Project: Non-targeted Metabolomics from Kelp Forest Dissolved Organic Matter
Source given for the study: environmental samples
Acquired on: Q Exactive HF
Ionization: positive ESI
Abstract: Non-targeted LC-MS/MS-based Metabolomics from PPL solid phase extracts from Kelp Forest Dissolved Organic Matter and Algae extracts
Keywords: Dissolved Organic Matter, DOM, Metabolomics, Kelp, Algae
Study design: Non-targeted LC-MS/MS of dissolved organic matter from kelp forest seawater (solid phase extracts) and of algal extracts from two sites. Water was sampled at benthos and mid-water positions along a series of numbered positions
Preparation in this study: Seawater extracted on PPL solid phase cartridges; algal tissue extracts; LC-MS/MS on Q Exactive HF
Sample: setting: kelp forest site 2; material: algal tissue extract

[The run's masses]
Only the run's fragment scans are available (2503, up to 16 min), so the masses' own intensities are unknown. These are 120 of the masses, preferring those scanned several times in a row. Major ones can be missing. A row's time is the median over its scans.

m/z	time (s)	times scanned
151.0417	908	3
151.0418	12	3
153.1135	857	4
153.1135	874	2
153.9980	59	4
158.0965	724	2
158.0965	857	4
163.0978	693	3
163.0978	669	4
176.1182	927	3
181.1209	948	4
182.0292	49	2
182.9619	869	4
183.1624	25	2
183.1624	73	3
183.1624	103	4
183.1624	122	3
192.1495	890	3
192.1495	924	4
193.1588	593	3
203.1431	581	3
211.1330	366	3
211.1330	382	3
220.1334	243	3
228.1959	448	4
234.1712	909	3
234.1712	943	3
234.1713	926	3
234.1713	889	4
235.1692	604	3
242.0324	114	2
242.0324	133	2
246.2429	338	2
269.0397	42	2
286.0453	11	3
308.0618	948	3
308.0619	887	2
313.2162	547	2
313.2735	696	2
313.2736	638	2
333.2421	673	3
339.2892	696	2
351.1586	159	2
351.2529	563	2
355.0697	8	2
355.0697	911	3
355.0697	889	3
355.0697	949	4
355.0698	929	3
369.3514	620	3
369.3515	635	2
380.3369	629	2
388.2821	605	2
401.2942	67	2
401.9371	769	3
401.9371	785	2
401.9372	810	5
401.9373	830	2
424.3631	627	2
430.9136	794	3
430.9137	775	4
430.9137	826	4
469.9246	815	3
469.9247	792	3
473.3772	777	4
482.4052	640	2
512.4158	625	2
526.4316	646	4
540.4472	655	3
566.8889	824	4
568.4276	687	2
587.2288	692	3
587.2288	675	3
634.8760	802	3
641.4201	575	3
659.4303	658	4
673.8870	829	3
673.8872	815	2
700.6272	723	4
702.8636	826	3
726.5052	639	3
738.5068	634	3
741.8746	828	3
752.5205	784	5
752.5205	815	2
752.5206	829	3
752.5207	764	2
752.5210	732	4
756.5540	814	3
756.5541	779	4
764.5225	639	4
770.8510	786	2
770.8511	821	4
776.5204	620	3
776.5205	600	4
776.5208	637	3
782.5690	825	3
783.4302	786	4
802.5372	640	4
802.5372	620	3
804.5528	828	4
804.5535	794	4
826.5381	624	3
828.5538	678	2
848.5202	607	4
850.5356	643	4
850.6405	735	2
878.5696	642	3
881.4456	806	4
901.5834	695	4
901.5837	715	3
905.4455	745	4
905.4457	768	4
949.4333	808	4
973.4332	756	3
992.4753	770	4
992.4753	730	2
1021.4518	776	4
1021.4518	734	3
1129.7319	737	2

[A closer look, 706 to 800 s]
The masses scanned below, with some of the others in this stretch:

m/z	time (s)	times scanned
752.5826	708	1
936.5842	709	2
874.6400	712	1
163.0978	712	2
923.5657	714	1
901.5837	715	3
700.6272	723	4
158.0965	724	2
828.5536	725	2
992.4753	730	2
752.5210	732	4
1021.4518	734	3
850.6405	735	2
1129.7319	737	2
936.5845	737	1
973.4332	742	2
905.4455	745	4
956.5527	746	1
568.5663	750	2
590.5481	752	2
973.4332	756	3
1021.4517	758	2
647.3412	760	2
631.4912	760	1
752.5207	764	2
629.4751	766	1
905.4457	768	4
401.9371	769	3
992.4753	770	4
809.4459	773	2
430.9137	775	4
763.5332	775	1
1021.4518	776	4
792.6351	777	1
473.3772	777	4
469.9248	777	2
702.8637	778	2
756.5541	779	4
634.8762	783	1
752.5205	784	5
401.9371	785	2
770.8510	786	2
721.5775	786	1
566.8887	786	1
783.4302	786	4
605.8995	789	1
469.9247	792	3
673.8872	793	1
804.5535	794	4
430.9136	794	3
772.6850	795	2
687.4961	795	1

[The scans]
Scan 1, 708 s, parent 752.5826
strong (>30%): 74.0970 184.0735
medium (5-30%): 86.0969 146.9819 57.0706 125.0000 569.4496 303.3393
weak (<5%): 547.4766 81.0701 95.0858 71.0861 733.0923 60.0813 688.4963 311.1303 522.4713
Low-mass fragments fit 86.0969 C5H12N+, 74.0970 C4H12N+.

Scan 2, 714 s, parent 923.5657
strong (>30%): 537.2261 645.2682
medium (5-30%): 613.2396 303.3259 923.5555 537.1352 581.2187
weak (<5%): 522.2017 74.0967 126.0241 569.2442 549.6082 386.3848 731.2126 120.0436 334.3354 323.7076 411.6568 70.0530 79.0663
Ion C56H76N4NaO6+, likely [M+Na]+ of C56H76N4O6; structure open. (p = 0.88). Likely class: Tetrapyrroles and derivatives. Another ion of the same compound would help confirm this.
Annotated peaks: 581.2187 C34H30N4NaO4+; 645.2682 C36H38N4NaO6+

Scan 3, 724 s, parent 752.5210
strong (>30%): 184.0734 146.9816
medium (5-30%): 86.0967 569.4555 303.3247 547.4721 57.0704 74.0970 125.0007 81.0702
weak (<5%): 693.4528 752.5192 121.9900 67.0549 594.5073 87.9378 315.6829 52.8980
Tentative composition C40H76NNaO8P+. (p = 0.89). Likely class: Glycerophospholipids.
Annotated peaks: 57.0704 C4H9+; 67.0549 C5H7+; 74.0970 C4H12N+; 81.0702 C6H9+; 86.0967 C5H12N+; 146.9816 C2H5NaO4P+; 594.5073 C34H69NNaO5+; 752.5192 C40H76NNaO8P+ (precursor)

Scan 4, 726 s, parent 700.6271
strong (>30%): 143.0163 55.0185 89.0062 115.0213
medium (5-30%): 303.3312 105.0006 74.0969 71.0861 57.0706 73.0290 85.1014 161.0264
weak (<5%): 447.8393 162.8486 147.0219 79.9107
Low-mass fragments fit 85.1014 C6H13+, 74.0969 C4H12N+, 73.0290 C3H5O2+, 71.0861 C5H11+.

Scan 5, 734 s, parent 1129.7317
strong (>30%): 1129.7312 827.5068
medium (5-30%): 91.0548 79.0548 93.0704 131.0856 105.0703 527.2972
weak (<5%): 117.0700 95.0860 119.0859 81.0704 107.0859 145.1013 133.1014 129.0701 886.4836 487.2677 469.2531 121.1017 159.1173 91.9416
Low-mass fragments fit 145.1013 C11H13+, 131.0856 C10H11+, 119.0859 C9H11+, 117.0700 C9H9+, 107.0859 C8H11+, 105.0703 C8H9+, 95.0860 C7H11+, 93.0704 C7H9+, 91.0548 C7H7+, 81.0704 C6H9+, 79.0548 C6H7+. Often a marker: 91.0548 (benzyl or tropylium); isomers are possible.

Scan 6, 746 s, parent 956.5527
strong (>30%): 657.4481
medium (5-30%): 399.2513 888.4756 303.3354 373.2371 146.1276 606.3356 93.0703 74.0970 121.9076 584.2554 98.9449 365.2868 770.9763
Low-mass fragments fit 93.0703 C7H9+, 74.0970 C4H12N+.

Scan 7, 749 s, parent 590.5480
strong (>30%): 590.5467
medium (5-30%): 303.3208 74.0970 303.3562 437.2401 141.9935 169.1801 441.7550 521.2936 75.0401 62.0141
Ion formula C36H73NNaO3+; adduct and structure open. Another ion of the same compound would help confirm this.

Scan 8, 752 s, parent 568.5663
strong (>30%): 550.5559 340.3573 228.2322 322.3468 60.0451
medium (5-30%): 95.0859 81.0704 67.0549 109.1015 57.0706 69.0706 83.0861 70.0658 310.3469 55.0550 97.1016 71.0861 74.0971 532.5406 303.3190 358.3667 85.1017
A weak lead: Cer 36:0;O2, C36H73NO3, [M+H]+. (p = 0.66).
Annotated peaks: 55.0550 C4H7+; 57.0706 C4H9+; 60.0451 C2H6NO+; 67.0549 C5H7+; 69.0706 C5H9+; 70.0658 C4H8N+; 71.0861 C5H11+; 74.0971 C4H12N+; 81.0704 C6H9+; 83.0861 C6H11+; 85.1017 C6H13+; 95.0859 C7H11+; 97.1016 C7H13+; 109.1015 C8H13+; 228.2322 C14H30NO+; 310.3469 C21H44N+; 322.3468 C22H44N+; 340.3573 C22H46NO+; 550.5559 C36H72NO2+ loss of H2O

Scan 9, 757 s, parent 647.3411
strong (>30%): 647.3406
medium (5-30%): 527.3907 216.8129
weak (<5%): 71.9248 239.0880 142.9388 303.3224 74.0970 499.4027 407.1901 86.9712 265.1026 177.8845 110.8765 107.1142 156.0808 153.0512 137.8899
Low-mass fragments fit 156.0808 C11H10N+, 74.0970 C4H12N+.

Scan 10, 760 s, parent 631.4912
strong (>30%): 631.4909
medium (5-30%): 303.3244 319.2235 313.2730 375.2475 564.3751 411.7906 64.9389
Ion formula C37H68NaO6+; adduct and structure open. This scan alone may not settle the call.

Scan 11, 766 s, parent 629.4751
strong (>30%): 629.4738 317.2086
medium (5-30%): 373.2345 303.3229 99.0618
Tentative composition C37H66NaO6+.

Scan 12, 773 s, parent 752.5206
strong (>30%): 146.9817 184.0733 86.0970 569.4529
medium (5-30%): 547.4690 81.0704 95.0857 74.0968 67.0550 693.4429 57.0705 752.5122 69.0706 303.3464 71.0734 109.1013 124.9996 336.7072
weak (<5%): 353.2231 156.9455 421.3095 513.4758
Ion C40H76NNaO8P+, likely [M+Na]+ of C40H76NO8P; structure open. (p = 0.88). Likely class: Glycerophospholipids.
Annotated peaks: 57.0705 C4H9+; 67.0550 C5H7+; 69.0706 C5H9+; 74.0968 C4H12N+; 81.0704 C6H9+; 86.0970 C5H12N+; 95.0857 C7H11+; 109.1013 C8H13+; 146.9817 C2H5NaO4P+; 353.2231 C18H35NaO3P+; 421.3095 C22H46O5P+

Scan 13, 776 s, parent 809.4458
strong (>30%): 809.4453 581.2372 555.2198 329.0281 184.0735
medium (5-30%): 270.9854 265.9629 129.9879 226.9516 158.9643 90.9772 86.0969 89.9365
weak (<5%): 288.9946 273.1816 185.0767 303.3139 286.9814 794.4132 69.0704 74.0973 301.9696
Low-mass fragments fit 86.0969 C5H12N+, 69.0704 C5H9+.

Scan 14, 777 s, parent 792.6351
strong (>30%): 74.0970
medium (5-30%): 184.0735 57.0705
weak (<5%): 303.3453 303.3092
Tentative composition C47H86NO8+.
Annotated peaks: 57.0705 C4H9+; 74.0970 C4H12N+

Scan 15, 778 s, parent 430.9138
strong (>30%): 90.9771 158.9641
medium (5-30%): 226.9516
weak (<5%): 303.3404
Likely salt cluster ion. (p = 0.84)

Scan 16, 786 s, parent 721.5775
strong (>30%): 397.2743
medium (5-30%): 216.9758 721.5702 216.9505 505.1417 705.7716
Tentative composition C42H82NaO5S+. Another ion of the same compound would help confirm this.

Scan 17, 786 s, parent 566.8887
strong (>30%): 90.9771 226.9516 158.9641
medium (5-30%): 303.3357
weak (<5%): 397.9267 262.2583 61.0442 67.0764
Likely salt cluster ion. (p = 0.80)

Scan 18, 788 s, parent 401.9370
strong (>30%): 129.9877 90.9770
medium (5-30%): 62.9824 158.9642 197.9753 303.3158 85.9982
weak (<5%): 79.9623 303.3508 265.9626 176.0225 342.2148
Likely inorganic or metal-containing ion. (p = 0.80)

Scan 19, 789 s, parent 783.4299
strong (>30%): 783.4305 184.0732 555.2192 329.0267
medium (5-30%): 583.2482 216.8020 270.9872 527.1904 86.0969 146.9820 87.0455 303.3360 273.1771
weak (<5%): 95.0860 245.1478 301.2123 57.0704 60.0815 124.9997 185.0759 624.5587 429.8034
Low-mass fragments fit 95.0860 C7H11+, 86.0969 C5H12N+, 57.0704 C4H9+.

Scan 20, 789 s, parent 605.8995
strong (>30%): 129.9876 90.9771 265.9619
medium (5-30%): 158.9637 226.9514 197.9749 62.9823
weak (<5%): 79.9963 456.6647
Likely inorganic or metal-containing ion. (p = 0.80)

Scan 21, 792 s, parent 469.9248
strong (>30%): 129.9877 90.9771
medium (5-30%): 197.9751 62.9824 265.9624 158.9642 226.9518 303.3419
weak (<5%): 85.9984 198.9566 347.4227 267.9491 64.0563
Likely inorganic or metal-containing ion. (p = 0.80)

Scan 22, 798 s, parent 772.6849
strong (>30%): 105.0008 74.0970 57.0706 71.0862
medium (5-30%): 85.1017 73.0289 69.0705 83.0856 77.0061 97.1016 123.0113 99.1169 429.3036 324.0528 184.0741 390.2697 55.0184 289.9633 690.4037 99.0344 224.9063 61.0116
Low-mass fragments fit 99.1169 C7H15+, 97.1016 C7H13+, 85.1017 C6H13+, 83.0856 C6H11+, 74.0970 C4H12N+, 73.0289 C3H5O2+, 71.0862 C5H11+, 69.0705 C5H9+, 55.0184 C3H3O+.

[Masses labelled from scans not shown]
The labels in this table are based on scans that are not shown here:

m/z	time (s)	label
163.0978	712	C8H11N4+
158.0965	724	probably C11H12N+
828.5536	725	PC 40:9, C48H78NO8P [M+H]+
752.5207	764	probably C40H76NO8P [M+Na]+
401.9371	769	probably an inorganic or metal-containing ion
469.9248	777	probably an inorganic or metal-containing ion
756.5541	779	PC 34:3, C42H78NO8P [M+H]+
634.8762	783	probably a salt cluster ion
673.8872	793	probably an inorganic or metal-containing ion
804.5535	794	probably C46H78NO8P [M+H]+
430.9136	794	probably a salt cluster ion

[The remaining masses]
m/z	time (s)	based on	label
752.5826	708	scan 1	unassigned
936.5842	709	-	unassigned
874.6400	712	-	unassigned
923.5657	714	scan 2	probably C56H76N4O6 [M+Na]+
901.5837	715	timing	probably [M+H]+ of the molecule that gives 923.5657 (C56H76N4O6)
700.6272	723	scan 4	unassigned
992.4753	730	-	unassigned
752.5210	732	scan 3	tentatively C40H76NNaO8P+
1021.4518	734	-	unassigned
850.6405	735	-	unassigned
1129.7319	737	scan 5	unassigned
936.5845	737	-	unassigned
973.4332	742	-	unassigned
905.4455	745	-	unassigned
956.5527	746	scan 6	unassigned
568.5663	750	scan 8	tentatively Cer 36:0;O2, C36H73NO3 [M+H]+
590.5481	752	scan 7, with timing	probably [M+Na]+ of the molecule that gives 568.5663 (tentatively Cer 36:0;O2)
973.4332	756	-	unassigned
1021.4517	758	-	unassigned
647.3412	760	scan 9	unassigned
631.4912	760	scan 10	probably C37H68NaO6+
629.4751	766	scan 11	tentatively C37H66NaO6+
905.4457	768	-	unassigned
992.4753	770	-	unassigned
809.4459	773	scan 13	unassigned
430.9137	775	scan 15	probably a salt cluster ion
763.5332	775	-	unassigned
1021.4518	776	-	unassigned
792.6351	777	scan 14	tentatively C47H86NO8+
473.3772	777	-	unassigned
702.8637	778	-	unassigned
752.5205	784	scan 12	probably C40H76NO8P [M+Na]+
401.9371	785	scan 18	probably an inorganic or metal-containing ion
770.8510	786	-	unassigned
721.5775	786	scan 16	tentatively C42H82NaO5S+
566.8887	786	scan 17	probably a salt cluster ion
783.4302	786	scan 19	unassigned
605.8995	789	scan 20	probably an inorganic or metal-containing ion
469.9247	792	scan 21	probably an inorganic or metal-containing ion
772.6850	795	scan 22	unassigned
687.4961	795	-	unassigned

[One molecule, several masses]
- At 714 s, 2 masses probably come from one molecule, C56H76N4O6: 923.5657 [M+Na]+ and 901.5837 [M+H]+.
- At 750 s, 2 masses probably come from one molecule, tentatively Cer 36:0;O2 (C36H73NO3): 568.5663 [M+H]+ and 590.5481 [M+Na]+.